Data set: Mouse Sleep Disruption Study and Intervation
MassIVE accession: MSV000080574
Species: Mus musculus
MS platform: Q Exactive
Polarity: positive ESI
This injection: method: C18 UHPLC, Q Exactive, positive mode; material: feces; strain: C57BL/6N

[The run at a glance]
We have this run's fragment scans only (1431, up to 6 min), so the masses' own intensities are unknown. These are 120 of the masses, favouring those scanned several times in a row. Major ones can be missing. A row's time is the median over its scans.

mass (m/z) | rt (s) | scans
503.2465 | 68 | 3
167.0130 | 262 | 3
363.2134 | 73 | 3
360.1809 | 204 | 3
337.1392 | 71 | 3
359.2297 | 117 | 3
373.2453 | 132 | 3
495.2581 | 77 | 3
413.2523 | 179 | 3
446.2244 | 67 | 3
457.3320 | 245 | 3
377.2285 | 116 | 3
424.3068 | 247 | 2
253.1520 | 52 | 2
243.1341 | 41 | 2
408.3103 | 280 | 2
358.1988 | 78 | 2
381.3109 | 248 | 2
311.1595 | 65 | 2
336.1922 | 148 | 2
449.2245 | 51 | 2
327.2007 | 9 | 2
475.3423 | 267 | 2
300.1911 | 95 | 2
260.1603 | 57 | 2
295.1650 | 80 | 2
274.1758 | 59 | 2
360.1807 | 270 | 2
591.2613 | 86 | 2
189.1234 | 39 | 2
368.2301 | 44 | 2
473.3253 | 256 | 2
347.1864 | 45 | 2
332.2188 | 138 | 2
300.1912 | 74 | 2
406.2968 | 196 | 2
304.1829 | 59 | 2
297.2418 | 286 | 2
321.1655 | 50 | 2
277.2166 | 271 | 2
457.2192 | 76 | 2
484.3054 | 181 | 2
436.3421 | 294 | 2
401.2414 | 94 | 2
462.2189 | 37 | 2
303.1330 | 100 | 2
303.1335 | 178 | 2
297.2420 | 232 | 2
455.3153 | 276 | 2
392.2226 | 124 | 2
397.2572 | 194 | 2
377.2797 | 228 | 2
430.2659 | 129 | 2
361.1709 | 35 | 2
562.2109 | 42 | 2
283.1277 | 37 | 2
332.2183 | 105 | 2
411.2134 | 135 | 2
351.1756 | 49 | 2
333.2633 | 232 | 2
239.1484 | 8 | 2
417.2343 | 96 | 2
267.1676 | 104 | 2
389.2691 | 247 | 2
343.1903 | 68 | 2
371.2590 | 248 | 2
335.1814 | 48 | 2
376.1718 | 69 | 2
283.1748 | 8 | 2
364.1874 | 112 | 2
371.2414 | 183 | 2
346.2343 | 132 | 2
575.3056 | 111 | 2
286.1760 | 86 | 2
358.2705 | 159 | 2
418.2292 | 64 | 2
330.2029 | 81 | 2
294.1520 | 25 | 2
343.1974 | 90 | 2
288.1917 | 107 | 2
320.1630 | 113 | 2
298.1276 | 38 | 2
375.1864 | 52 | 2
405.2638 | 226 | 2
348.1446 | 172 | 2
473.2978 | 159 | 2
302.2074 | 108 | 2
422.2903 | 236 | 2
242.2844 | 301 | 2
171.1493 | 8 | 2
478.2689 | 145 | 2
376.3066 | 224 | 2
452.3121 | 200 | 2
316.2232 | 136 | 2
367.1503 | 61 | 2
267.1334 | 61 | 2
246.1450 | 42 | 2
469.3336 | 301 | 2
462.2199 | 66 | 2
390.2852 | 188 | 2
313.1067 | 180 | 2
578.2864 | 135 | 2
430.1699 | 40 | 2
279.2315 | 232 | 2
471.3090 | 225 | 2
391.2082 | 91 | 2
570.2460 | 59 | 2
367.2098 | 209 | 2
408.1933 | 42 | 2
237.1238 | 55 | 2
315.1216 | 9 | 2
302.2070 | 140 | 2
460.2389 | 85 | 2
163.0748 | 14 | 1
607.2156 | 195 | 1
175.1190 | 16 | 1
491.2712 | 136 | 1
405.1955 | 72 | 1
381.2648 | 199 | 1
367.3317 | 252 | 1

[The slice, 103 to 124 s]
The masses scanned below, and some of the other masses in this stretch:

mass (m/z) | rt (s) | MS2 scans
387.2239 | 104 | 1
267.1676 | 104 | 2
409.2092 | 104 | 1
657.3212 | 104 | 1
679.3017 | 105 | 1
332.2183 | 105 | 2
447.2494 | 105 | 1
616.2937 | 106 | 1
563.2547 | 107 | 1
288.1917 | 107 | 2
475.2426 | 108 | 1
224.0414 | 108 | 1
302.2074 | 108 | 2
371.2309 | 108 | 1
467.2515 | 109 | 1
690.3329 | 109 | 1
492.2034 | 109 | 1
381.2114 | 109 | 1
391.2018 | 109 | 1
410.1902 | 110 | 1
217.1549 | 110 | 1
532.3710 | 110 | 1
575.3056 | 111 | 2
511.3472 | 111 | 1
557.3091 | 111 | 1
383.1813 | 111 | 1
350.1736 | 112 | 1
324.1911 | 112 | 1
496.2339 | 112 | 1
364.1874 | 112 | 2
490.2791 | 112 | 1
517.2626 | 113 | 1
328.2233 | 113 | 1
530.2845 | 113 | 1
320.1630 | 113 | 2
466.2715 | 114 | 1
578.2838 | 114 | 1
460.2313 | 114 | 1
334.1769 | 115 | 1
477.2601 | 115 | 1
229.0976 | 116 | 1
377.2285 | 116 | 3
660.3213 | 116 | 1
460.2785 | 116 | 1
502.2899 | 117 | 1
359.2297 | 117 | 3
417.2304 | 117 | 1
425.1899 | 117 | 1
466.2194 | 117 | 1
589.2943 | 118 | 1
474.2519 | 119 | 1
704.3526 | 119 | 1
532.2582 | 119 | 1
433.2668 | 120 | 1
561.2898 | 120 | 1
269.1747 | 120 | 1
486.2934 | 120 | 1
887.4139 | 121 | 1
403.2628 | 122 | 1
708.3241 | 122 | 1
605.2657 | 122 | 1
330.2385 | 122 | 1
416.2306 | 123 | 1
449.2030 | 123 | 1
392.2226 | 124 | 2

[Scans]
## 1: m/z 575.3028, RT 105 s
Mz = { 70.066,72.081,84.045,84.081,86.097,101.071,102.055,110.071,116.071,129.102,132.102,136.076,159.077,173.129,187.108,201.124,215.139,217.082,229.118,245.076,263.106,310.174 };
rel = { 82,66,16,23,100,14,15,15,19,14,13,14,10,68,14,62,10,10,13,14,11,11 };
Ion formula probably C24H43N6O10+. This scan alone may not settle the call.
Annotated peaks:
- 70.066 C4H8N+
- 72.081 C4H10N+
- 84.045 C4H6NO+
- 84.081 C5H10N+
- 86.097 C5H12N+
- 101.071 C4H9N2O+
- 102.055 C4H8NO2+
- 110.071 C5H8N3+
- 116.071 C5H10NO2+
- 129.102 C6H13N2O+
- 132.102 C6H14NO2+
- 136.076 C8H10NO+
- 159.077 C6H11N2O3+
- 173.129 C8H17N2O2+
- 187.108 C8H15N2O3+
- 201.124 C9H17N2O3+
- 215.139 C10H19N2O3+
- 217.082 C8H13N2O5+
- 245.076 C9H13N2O6+
- 263.106 C18H15O2+

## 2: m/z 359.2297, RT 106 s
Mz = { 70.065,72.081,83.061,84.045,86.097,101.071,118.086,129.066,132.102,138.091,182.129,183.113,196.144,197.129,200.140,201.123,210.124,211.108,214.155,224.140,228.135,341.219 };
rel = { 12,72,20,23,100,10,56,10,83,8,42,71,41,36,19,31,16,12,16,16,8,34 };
Tentatively Gln-Val-Leu, CC(C)CC(NC(=O)C(NC(=O)C(N)CCC(N)=O)C(C)C)C(=O)O or a related isomer (C16H30N4O5, [M+H]+).
Annotated peaks:
- 70.065 C4H8N+
- 72.081 C4H10N+
- 83.061 C4H7N2+
- 84.045 C4H6NO+
- 86.097 C5H12N+
- 101.071 C4H9N2O+
- 118.086 C5H12NO2+
- 129.066 C5H9N2O2+
- 132.102 C6H14NO2+
- 138.091 C8H12NO+
- 182.129 C9H16N3O+
- 183.113 C9H15N2O2+
- 196.144 C10H18N3O+
- 197.129 C10H17N2O2+
- 200.140 C9H18N3O2+
- 201.123 C9H17N2O3+
- 210.124 C10H16N3O2+
- 211.108 C10H15N2O3+
- 214.155 C10H20N3O2+
- 224.140 C11H18N3O2+
- 228.135 C10H18N3O3+
- 341.219 C16H29N4O4+ loss of H2O
Possible structures for C16H30N4O5 [M+H]+ (probability):
- Gln-Val-Leu, CC(C)CC(NC(=O)C(NC(=O)C(N)CCC(N)=O)C(C)C)C(=O)O, p=33%
- Gln-Val-Ile, CCC(C)C(NC(=O)C(NC(=O)C(N)CCC(N)=O)C(C)C)C(=O)O, p=12%
- other, p=55%

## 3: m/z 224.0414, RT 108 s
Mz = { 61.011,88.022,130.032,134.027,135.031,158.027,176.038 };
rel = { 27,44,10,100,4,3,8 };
[M+H]+ of C7H13NO3S2; best candidate, uncertain: 2-acetamido-3-(methylsulfanylmethylsulfanyl)propanoic acid, CSCSCC(NC(C)=O)C(=O)O.
Annotated peaks:
- 61.011 C2H5S+
- 88.022 C3H6NS+
- 130.032 C5H8NOS+ loss of C2H6O2S
- 134.027 C4H8NO2S+ loss of C3H6OS
- 176.038 C6H10NO3S+ loss of CH4S
Possible structures for C7H13NO3S2 [M+H]+ (probability):
- 2-acetamido-3-(methylsulfanylmethylsulfanyl)propanoic acid, CSCSCC(NC(C)=O)C(=O)O, p=68%
- other, p=32%

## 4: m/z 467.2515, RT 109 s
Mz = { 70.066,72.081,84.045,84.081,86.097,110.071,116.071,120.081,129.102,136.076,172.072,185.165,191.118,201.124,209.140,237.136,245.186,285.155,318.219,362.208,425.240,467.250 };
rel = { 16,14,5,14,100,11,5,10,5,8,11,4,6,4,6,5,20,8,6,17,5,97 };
Ion formula probably C22H35N4O7+. This scan alone may not settle the call.
Annotated peaks:
- 70.066 C4H8N+
- 72.081 C4H10N+
- 84.045 C4H6NO+
- 84.081 C5H10N+
- 86.097 C5H12N+
- 110.071 C5H8N3+
- 116.071 C5H10NO2+
- 129.102 C6H13N2O+
- 136.076 C8H10NO+
- 172.072 C6H10N3O3+
- 185.165 C10H21N2O+
- 191.118 C11H15N2O+
- 201.124 C9H17N2O3+
- 209.140 C10H17N4O+
- 245.186 C12H25N2O3+
- 285.155 C12H21N4O4+
- 362.208 C19H28N3O4+
- 425.240 C20H33N4O6+ loss of C2H2O
- 467.250 C22H35N4O7+ precursor

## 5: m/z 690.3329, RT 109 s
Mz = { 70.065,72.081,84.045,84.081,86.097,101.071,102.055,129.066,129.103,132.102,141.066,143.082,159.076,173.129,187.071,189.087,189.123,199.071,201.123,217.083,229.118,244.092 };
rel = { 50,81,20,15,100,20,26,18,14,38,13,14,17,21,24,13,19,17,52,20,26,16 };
C28H48N7O13+; most likely C28H47N7O13 as [M+H]+. No structure assigned.
Annotated peaks:
- 70.065 C4H8N+
- 72.081 C4H10N+
- 84.045 C4H6NO+
- 84.081 C5H10N+
- 86.097 C5H12N+
- 101.071 C4H9N2O+
- 102.055 C4H8NO2+
- 129.066 C5H9N2O2+
- 129.103 C6H13N2O+
- 132.102 C6H14NO2+
- 141.066 C6H9N2O2+
- 143.082 C6H11N2O2+
- 159.076 C6H11N2O3+
- 173.129 C8H17N2O2+
- 187.071 C7H11N2O4+
- 189.123 C8H17N2O3+
- 199.071 C8H11N2O4+
- 201.123 C9H17N2O3+
- 229.118 C10H17N2O4+

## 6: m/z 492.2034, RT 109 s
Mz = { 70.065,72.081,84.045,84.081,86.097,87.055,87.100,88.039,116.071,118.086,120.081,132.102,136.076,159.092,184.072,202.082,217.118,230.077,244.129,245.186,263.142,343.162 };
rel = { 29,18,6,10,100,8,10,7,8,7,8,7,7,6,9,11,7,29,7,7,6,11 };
Small ions: 159.092 C10H11N2+, 118.086 C5H12NO2+, 116.071 C5H10NO2+, 88.039 C3H6NO2+, 87.055 C3H7N2O+, 86.097 C5H12N+, 84.081 C5H10N+, 84.045 C4H6NO+, 72.081 C4H10N+, 70.065 C4H8N+. Commonly read as 70.065 (proline immonium), though other structures fit. No confident formula. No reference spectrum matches.

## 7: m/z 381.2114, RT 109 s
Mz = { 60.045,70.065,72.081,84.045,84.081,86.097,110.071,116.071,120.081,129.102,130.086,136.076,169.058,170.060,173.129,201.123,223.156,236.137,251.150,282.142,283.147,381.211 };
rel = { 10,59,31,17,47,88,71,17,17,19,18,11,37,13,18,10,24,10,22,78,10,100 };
C16H30N4NaO5+; most likely C16H30N4O5 as [M+Na]+. No structure assigned.
Annotated peaks:
- 60.045 C2H6NO+
- 70.065 C4H8N+
- 72.081 C4H10N+
- 84.045 C4H6NO+
- 84.081 C5H10N+
- 86.097 C5H12N+
- 110.071 C5H8N3+
- 116.071 C5H10NO2+
- 129.102 C6H13N2O+
- 130.086 C6H12NO2+
- 136.076 C8H10NO+
- 169.058 C5H10N2NaO3+
- 173.129 C8H17N2O2+
- 201.123 C9H17N2O3+
- 236.137 C10H19N3NaO2+
- 282.142 C11H21N3NaO4+ loss of C5H9NO
- 381.211 C16H30N4NaO5+ precursor
Possible structures for C16H30N4O5 [M+Na]+ (probability):
- Ile-Gln-Val, CCC(C)C(N)C(=O)NC(CCC(N)=O)C(=O)NC(C(=O)O)C(C)C, p=15%
- Leu-Gln-Val, CC(C)CC(N)C(=O)NC(CCC(N)=O)C(=O)NC(C(=O)O)C(C)C, p=3%
- other, p=82%

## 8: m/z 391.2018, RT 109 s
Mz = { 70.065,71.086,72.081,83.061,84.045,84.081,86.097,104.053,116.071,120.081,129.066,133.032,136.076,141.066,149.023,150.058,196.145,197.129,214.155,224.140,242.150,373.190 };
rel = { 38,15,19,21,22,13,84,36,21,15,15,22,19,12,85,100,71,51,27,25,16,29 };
Tentatively Gln-Leu-Met, CSCCC(NC(=O)C(CC(C)C)NC(=O)C(N)CCC(N)=O)C(=O)O or a related isomer (C16H30N4O5S, [M+H]+). This scan alone may not settle the call.
Annotated peaks:
- 70.065 C4H8N+
- 71.086 C5H11+
- 72.081 C4H10N+
- 83.061 C4H7N2+
- 84.045 C4H6NO+
- 84.081 C5H10N+
- 86.097 C5H12N+
- 104.053 C4H10NS+
- 116.071 C5H10NO2+
- 129.066 C5H9N2O2+
- 133.032 C5H9O2S+
- 136.076 C8H10NO+
- 141.066 C6H9N2O2+
- 149.023 C8H5O3+
- 150.058 C5H12NO2S+
- 196.145 C10H18N3O+
- 197.129 C10H17N2O2+
- 214.155 C10H20N3O2+
- 224.140 C11H18N3O2+
- 242.150 C11H20N3O3+
- 373.190 C16H29N4O4S+ loss of H2O
Possible structures for C16H30N4O5S [M+H]+ (probability):
- Gln-Leu-Met, CSCCC(NC(=O)C(CC(C)C)NC(=O)C(N)CCC(N)=O)C(=O)O, p=15%
- Gln-Ile-Met, CCC(C)C(NC(=O)C(N)CCC(N)=O)C(=O)NC(CCSC)C(=O)O, p=11%
- other, p=74%

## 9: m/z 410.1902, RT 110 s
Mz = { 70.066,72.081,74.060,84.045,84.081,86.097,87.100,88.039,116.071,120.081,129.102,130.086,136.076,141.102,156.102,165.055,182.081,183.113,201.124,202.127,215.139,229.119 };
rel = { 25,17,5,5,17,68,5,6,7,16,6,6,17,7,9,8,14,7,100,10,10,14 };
Tentatively Asp-Ile-Tyr, CCC(C)C(NC(=O)C(N)CC(=O)O)C(=O)NC(Cc1ccc(O)cc1)C(=O)O or a related isomer (C19H27N3O7, [M+H]+).
Annotated peaks:
- 70.066 C4H8N+
- 72.081 C4H10N+
- 74.060 C3H8NO+
- 84.045 C4H6NO+
- 84.081 C5H10N+
- 86.097 C5H12N+
- 88.039 C3H6NO2+
- 116.071 C5H10NO2+
- 129.102 C6H13N2O+
- 130.086 C6H12NO2+
- 136.076 C8H10NO+
- 141.102 C7H13N2O+
- 156.102 C8H14NO2+
- 165.055 C9H9O3+
- 182.081 C9H12NO3+
- 183.113 C9H15N2O2+
- 201.124 C9H17N2O3+
- 215.139 C10H19N2O3+
- 229.119 C10H17N2O4+
Possible structures for C19H27N3O7 [M+H]+ (probability):
- Asp-Ile-Tyr, CCC(C)C(NC(=O)C(N)CC(=O)O)C(=O)NC(Cc1ccc(O)cc1)C(=O)O, p=32%
- Asp-Leu-Tyr, CC(C)CC(NC(=O)C(N)CC(=O)O)C(=O)NC(Cc1ccc(O)cc1)C(=O)O, p=8%
- other, p=60%

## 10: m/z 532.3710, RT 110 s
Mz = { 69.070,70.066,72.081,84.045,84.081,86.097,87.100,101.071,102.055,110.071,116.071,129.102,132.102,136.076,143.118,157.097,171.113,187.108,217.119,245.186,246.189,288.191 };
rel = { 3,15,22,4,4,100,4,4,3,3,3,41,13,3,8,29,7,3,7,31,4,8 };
Small ions: 86.097 C5H12N+, 72.081 C4H10N+, 70.066 C4H8N+. Commonly read as 86.097 (leucine or isoleucine immonium), though other structures fit. No confident formula. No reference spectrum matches.

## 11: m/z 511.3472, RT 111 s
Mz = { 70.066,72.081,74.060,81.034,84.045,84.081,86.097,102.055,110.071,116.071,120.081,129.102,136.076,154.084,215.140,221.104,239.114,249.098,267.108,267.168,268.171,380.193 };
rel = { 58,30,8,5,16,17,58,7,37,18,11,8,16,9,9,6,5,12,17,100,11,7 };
Tentatively Leucylleucine, CC(C)CC(N)C(=O)NC(CC(C)C)C(=O)O or a related isomer (C12H24N2O3, [2M+Na]+). This ion alone may not settle the call.
Annotated peaks:
- 70.066 C4H8N+
- 72.081 C4H10N+
- 74.060 C3H8NO+
- 81.034 C5H5O+
- 84.045 C4H6NO+
- 84.081 C5H10N+
- 86.097 C5H12N+
- 102.055 C4H8NO2+
- 110.071 C5H8N3+
- 116.071 C5H10NO2+
- 129.102 C6H13N2O+
- 136.076 C8H10NO+
- 154.084 C6H13NNaO2+

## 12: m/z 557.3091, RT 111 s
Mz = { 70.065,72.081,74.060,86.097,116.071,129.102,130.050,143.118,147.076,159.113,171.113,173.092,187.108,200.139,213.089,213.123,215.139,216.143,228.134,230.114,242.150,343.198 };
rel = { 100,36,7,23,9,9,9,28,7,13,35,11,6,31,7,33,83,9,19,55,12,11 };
Ion formula probably C24H42N7O8+. The selected precursor is its M+1 isotope peak.

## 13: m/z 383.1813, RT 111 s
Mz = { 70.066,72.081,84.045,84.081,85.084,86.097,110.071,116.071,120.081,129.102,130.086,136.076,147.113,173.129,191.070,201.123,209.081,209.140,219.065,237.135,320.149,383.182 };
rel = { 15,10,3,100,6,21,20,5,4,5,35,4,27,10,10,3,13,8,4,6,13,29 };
Ion formula probably C18H27N2O7+.
Annotated peaks:
- 70.066 C4H8N+
- 72.081 C4H10N+
- 84.081 C5H10N+
- 86.097 C5H12N+
- 116.071 C5H10NO2+
- 129.102 C6H13N2O+
- 130.086 C6H12NO2+
- 136.076 C8H10NO+
- 147.113 C6H15N2O2+
- 173.129 C8H17N2O2+
- 191.070 C11H11O3+
- 209.081 C11H13O4+
- 219.065 C12H11O4+
- 237.135 C10H21O6+
- 320.149 C17H22NO5+ loss of CH5NO2
- 383.182 C18H27N2O7+ precursor

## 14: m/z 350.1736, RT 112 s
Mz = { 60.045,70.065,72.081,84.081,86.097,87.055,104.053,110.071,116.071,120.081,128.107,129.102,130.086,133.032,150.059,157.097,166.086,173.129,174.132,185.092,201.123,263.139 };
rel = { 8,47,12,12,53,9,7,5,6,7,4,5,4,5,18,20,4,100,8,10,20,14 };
C14H28N3O5S+; most likely C14H27N3O5S as [M+H]+. No structure assigned.
Annotated peaks:
- 60.045 C2H6NO+
- 70.065 C4H8N+
- 72.081 C4H10N+
- 84.081 C5H10N+
- 86.097 C5H12N+
- 87.055 C3H7N2O+
- 104.053 C4H10NS+
- 110.071 C5H8N3+
- 116.071 C5H10NO2+
- 129.102 C6H13N2O+
- 133.032 C5H9O2S+
- 150.059 C5H12NO2S+
- 157.097 C7H13N2O2+
- 166.086 C9H12NO2+
- 173.129 C8H17N2O2+
- 185.092 C8H13N2O3+
- 201.123 C9H17N2O3+
- 263.139 C14H19N2O3+

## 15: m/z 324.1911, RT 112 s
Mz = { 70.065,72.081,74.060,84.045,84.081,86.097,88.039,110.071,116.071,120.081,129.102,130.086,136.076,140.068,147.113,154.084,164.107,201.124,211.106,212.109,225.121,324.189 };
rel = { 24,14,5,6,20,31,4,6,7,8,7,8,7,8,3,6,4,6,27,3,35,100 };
C14H27N3NaO4+; most likely C14H27N3O4 as [M+Na]+. No structure assigned.
Annotated peaks:
- 70.065 C4H8N+
- 72.081 C4H10N+
- 74.060 C3H8NO+
- 84.045 C4H6NO+
- 84.081 C5H10N+
- 86.097 C5H12N+
- 88.039 C3H6NO2+
- 110.071 C5H8N3+
- 116.071 C5H10NO2+
- 129.102 C6H13N2O+
- 130.086 C6H12NO2+
- 136.076 C8H10NO+
- 140.068 C5H11NNaO2+
- 147.113 C6H15N2O2+
- 154.084 C6H13NNaO2+
- 164.107 C10H14NO+
- 201.124 C9H17N2O3+
- 211.106 C8H16N2NaO3+
- 225.121 C9H18N2NaO3+ loss of C5H9NO
- 324.189 C14H27N3NaO4+ precursor

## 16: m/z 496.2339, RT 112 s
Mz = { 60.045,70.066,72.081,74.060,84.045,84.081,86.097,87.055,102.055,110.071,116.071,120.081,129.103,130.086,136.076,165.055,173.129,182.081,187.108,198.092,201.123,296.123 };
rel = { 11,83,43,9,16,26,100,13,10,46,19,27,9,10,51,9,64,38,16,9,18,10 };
Ion formula probably C20H35N5NaO8+. This ion alone may not settle the call.
Annotated peaks:
- 60.045 C2H6NO+
- 70.066 C4H8N+
- 72.081 C4H10N+
- 74.060 C3H8NO+
- 84.045 C4H6NO+
- 84.081 C5H10N+
- 86.097 C5H12N+
- 87.055 C3H7N2O+
- 102.055 C4H8NO2+
- 110.071 C5H8N3+
- 116.071 C5H10NO2+
- 129.103 C6H13N2O+
- 130.086 C6H12NO2+
- 136.076 C8H10NO+
- 165.055 C9H9O3+
- 173.129 C8H17N2O2+
- 182.081 C9H12NO3+
- 187.108 C8H15N2O3+
- 198.092 C13H12NO+
- 201.123 C9H17N2O3+

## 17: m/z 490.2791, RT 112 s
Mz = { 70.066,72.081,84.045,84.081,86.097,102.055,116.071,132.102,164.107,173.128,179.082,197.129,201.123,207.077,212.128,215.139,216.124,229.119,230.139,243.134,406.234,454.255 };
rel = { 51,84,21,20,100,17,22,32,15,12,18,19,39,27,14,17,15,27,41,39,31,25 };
Ion formula probably C22H40N3O9+. This scan alone may not settle the call.
Annotated peaks:
- 70.066 C4H8N+
- 72.081 C4H10N+
- 84.045 C4H6NO+
- 84.081 C5H10N+
- 86.097 C5H12N+
- 102.055 C4H8NO2+
- 116.071 C5H10NO2+
- 132.102 C6H14NO2+
- 164.107 C10H14NO+
- 173.128 C8H17N2O2+
- 179.082 C9H11N2O2+
- 197.129 C10H17N2O2+
- 201.123 C9H17N2O3+
- 207.077 C10H11N2O3+
- 212.128 C11H18NO3+
- 215.139 C10H19N2O3+
- 216.124 C10H18NO4+
- 229.119 C10H17N2O4+
- 230.139 C11H20NO4+
- 243.134 C11H19N2O4+
- 406.234 C21H32N3O5+
- 454.255 C22H36N3O7+ loss of 2 H2O

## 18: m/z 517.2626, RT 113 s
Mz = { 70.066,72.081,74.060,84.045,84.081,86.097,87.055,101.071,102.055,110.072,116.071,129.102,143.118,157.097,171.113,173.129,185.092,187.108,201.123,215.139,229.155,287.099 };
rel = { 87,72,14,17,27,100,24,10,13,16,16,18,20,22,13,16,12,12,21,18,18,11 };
Ion formula probably C24H38N4NaO7+. This ion alone may not settle the call.
Annotated peaks:
- 70.066 C4H8N+
- 72.081 C4H10N+
- 74.060 C3H8NO+
- 84.045 C4H6NO+
- 84.081 C5H10N+
- 86.097 C5H12N+
- 87.055 C3H7N2O+
- 101.071 C4H9N2O+
- 102.055 C4H8NO2+
- 110.072 C5H8N3+
- 116.071 C5H10NO2+
- 129.102 C6H13N2O+
- 143.118 C7H15N2O+
- 157.097 C7H13N2O2+
- 173.129 C8H17N2O2+
- 185.092 C8H13N2O3+
- 187.108 C8H15N2O3+
- 201.123 C9H17N2O3+
- 215.139 C10H19N2O3+
- 229.155 C11H21N2O3+

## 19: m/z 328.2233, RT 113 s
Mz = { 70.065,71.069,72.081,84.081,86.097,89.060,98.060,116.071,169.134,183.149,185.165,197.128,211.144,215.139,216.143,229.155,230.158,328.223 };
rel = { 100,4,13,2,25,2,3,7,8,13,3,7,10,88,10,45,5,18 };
C16H30N3O4+; most likely C16H29N3O4 as [M+H]+. No structure assigned.
Annotated peaks:
- 70.065 C4H8N+
- 72.081 C4H10N+
- 86.097 C5H12N+
- 116.071 C5H10NO2+
- 169.134 C9H17N2O+
- 183.149 C10H19N2O+
- 197.128 C10H17N2O2+
- 211.144 C11H19N2O2+
- 215.139 C10H19N2O3+
- 229.155 C11H21N2O3+ loss of C5H9NO
- 328.223 C16H30N3O4+ precursor
Possible structures for C16H29N3O4 [M+H]+ (probability):
- Ile-Pro-Val, CCC(C)C(N)C(=O)N1CCCC1C(=O)NC(C(=O)O)C(C)C, p=28%
- Leu-Pro-Val, CC(C)CC(N)C(=O)N1CCCC1C(=O)NC(C(=O)O)C(C)C, p=10%
- CCC(C)C(NC(=O)C1CCCN1C(=O)C(N)C(C)C)C(=O)O, p=3%
- other, p=59%

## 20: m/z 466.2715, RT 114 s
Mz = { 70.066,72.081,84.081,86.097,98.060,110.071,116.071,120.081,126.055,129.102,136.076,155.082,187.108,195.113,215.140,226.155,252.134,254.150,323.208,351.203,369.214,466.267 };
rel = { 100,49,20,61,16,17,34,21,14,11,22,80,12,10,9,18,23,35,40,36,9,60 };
Small ions: 116.071 C5H10NO2+, 86.097 C5H12N+, 84.081 C5H10N+, 72.081 C4H10N+, 70.066 C4H8N+. Commonly read as 86.097 (leucine or isoleucine immonium), 84.081 (lysine or pipecolate immonium), 70.066 (proline immonium), though other structures fit. No confident formula. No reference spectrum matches.

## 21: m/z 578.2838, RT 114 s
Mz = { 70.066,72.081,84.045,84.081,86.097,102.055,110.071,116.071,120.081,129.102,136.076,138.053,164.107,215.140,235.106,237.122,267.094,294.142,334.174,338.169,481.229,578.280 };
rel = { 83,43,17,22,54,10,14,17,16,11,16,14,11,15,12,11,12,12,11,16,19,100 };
C25H41N5NaO9+; most likely C25H41N5O9 as [M+Na]+. No structure assigned.
Annotated peaks:
- 70.066 C4H8N+
- 72.081 C4H10N+
- 84.045 C4H6NO+
- 84.081 C5H10N+
- 86.097 C5H12N+
- 102.055 C4H8NO2+
- 110.071 C5H8N3+
- 116.071 C5H10NO2+
- 129.102 C6H13N2O+
- 136.076 C8H10NO+
- 138.053 C5H9NNaO2+
- 164.107 C10H14NO+
- 235.106 C10H16N2NaO3+
- 237.122 C10H18N2NaO3+
- 578.280 C25H41N5NaO9+ precursor

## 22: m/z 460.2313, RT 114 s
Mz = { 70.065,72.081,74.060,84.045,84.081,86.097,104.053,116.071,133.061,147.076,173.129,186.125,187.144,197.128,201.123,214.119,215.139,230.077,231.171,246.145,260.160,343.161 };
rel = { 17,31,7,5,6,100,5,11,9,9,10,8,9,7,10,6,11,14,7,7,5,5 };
Small ions: 147.076 C5H11N2O3+, 116.071 C5H10NO2+, 86.097 C5H12N+, 84.081 C5H10N+, 74.060 C3H8NO+, 72.081 C4H10N+, 70.065 C4H8N+. Commonly read as 70.065 (proline immonium), though other structures fit. No confident formula. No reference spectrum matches.

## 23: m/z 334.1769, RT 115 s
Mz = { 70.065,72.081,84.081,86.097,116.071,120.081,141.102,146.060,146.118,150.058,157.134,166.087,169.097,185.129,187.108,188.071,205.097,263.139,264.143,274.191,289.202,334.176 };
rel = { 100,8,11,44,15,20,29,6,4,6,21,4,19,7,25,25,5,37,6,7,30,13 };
Ion formula probably C17H24N3O4+.
Annotated peaks:
- 70.065 C4H8N+
- 72.081 C4H10N+
- 84.081 C5H10N+
- 86.097 C5H12N+
- 116.071 C5H10NO2+
- 141.102 C7H13N2O+
- 146.060 C9H8NO+
- 146.118 C7H16NO2+
- 157.134 C8H17N2O+
- 166.087 C9H12NO2+
- 169.097 C8H13N2O2+
- 185.129 C9H17N2O2+
- 187.108 C8H15N2O3+
- 188.071 C11H10NO2+
- 205.097 C11H13N2O2+
- 263.139 C14H19N2O3+ loss of C3H5NO
- 334.176 C17H24N3O4+ precursor

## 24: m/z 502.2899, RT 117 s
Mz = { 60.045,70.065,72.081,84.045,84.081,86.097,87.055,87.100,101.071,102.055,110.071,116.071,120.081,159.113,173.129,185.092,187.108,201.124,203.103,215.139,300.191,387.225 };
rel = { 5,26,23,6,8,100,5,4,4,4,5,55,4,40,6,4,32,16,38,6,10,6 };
C22H40N5O8+; most likely C22H39N5O8 as [M+H]+. No structure assigned.
Annotated peaks:
- 60.045 C2H6NO+
- 70.065 C4H8N+
- 72.081 C4H10N+
- 84.045 C4H6NO+
- 84.081 C5H10N+
- 86.097 C5H12N+
- 87.055 C3H7N2O+
- 101.071 C4H9N2O+
- 102.055 C4H8NO2+
- 110.071 C5H8N3+
- 116.071 C5H10NO2+
- 159.113 C7H15N2O2+
- 173.129 C8H17N2O2+
- 185.092 C8H13N2O3+
- 187.108 C8H15N2O3+
- 201.124 C9H17N2O3+
- 203.103 C8H15N2O4+
- 215.139 C10H19N2O3+
- 300.191 C14H26N3O4+
- 387.225 C17H31N4O6+

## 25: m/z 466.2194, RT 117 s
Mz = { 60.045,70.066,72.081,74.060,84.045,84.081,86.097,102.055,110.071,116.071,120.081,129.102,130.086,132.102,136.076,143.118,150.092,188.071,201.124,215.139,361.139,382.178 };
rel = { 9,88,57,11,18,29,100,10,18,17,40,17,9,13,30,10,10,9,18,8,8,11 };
Ion formula probably C20H33N3NaO8+. This ion alone may not settle the call.
Annotated peaks:
- 60.045 C2H6NO+
- 70.066 C4H8N+
- 72.081 C4H10N+
- 74.060 C3H8NO+
- 84.045 C4H6NO+
- 84.081 C5H10N+
- 86.097 C5H12N+
- 102.055 C4H8NO2+
- 110.071 C5H8N3+
- 116.071 C5H10NO2+
- 129.102 C6H13N2O+
- 130.086 C6H12NO2+
- 132.102 C6H14NO2+
- 136.076 C8H10NO+
- 143.118 C7H15N2O+
- 150.092 C9H12NO+
- 188.071 C11H10NO2+
- 201.124 C9H17N2O3+
- 215.139 C10H19N2O3+

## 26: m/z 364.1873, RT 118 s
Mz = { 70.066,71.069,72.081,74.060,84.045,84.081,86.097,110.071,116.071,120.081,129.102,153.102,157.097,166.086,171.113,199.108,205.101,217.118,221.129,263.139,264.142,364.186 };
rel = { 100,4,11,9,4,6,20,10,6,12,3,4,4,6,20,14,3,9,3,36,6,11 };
[M+H]+ of C18H25N3O5; probably Thr-Pro-Phe, CC(O)C(N)C(=O)N1CCCC1C(=O)NC(Cc1ccccc1)C(=O)O or a near isomer.
Annotated peaks:
- 70.066 C4H8N+
- 72.081 C4H10N+
- 74.060 C3H8NO+
- 84.081 C5H10N+
- 86.097 C5H12N+
- 110.071 C5H8N3+
- 116.071 C5H10NO2+
- 157.097 C7H13N2O2+
- 166.086 C9H12NO2+
- 171.113 C8H15N2O2+
- 199.108 C9H15N2O3+
- 217.118 C9H17N2O4+
- 263.139 C14H19N2O3+
- 364.186 C18H26N3O5+ precursor

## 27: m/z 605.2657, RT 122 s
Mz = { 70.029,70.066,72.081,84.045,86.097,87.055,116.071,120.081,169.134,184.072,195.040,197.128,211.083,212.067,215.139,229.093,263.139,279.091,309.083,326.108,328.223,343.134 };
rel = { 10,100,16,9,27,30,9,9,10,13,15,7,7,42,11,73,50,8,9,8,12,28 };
C26H37N8O9+; most likely C26H36N8O9 as [M+H]+. No structure assigned.
Annotated peaks:
- 70.029 C3H4NO+
- 70.066 C4H8N+
- 72.081 C4H10N+
- 84.045 C4H6NO+
- 86.097 C5H12N+
- 87.055 C3H7N2O+
- 116.071 C5H10NO2+
- 169.134 C9H17N2O+
- 195.040 C8H7N2O4+
- 197.128 C10H17N2O2+
- 211.083 C8H11N4O3+
- 215.139 C10H19N2O3+
- 263.139 C14H19N2O3+
Possible structures for C26H36N8O9 [M+H]+ (probability):
- NC(=O)CC(N)C(=O)NC(CC(N)=O)C(=O)NC(CC(N)=O)C(=O)N1CCCC1C(=O)NC(Cc1ccccc1)C(=O)O (in silico), p=22%
- other, p=78%

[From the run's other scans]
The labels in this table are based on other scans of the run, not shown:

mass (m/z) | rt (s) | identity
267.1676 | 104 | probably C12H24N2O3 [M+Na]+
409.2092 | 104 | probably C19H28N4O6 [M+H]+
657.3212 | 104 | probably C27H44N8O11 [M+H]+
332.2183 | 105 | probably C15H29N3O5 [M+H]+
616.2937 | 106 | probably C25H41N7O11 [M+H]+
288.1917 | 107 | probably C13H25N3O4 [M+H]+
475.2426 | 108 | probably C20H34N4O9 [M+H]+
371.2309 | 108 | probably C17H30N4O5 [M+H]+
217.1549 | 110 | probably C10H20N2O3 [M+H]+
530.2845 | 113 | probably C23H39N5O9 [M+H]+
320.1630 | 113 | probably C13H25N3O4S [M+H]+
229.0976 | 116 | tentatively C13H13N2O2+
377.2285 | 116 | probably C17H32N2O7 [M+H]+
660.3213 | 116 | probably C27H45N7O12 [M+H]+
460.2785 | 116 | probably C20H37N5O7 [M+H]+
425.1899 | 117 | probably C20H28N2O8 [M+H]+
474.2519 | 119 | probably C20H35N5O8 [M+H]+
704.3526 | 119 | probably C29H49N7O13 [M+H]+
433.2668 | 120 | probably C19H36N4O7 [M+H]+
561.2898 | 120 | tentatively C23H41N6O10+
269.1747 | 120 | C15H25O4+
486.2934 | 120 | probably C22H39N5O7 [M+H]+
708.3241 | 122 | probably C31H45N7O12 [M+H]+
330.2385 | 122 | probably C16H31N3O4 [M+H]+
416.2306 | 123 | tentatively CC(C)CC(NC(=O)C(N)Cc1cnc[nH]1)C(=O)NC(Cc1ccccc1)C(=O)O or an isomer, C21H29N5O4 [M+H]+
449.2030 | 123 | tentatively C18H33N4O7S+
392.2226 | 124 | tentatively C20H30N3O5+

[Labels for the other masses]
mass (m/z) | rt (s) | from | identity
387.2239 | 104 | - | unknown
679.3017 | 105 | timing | probably [M+Na]+ of the molecule that gives 657.3212 (C27H44N8O11)
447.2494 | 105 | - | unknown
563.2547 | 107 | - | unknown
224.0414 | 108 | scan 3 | tentatively 2-acetamido-3-(methylsulfanylmethylsulfanyl)propanoic acid, C7H13NO3S2 [M+H]+
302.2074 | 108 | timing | probably [M+H]+ of the molecule that gives 324.1911 (C14H27N3O4)
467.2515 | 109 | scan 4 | tentatively C22H35N4O7+
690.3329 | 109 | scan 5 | probably C28H47N7O13 [M+H]+
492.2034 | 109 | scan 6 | unknown
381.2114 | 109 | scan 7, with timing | probably C16H30N4O5 [M+Na]+, though it may just be [M+NH4]+ of the molecule that gives 364.1874 (likely Thr-Pro-Phe or an isomer)
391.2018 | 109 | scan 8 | tentatively Gln-Leu-Met or an isomer, C16H30N4O5S [M+H]+
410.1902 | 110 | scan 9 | tentatively Asp-Ile-Tyr or an isomer, C19H27N3O7 [M+H]+
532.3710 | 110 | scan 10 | unknown
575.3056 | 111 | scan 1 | tentatively C24H43N6O10+
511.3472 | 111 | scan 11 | tentatively Leucylleucine or an isomer, C12H24N2O3 [2M+Na]+
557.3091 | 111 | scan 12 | perhaps an isotope peak of C24H42N7O8+
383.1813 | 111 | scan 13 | tentatively C18H27N2O7+
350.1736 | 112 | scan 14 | probably C14H27N3O5S [M+H]+
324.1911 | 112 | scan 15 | probably C14H27N3O4 [M+Na]+
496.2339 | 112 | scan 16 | tentatively C20H35N5NaO8+
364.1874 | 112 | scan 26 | likely Thr-Pro-Phe or an isomer, C18H25N3O5 [M+H]+
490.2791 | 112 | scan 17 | tentatively C22H40N3O9+
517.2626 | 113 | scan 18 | tentatively C24H38N4NaO7+
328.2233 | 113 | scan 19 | probably C16H29N3O4 [M+H]+
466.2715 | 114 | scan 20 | unknown
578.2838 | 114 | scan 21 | probably C25H41N5O9 [M+Na]+
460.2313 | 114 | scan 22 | unknown
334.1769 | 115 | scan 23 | tentatively C17H24N3O4+
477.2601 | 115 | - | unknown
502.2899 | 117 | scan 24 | probably C22H39N5O8 [M+H]+
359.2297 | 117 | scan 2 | tentatively Gln-Val-Leu or an isomer, C16H30N4O5 [M+H]+
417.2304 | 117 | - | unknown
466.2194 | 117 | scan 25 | tentatively C20H33N3NaO8+
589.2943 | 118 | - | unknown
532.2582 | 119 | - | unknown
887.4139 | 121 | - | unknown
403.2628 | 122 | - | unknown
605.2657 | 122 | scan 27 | probably C26H36N8O9 [M+H]+

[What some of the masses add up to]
- At 104 s, 2 masses probably come from one molecule, C27H44N8O11: 657.3212 [M+H]+ and 679.3017 [M+Na]+.
- At 112 s, 2 masses probably come from one molecule, C14H27N3O4: 324.1911 [M+Na]+ and 302.2074 [M+H]+.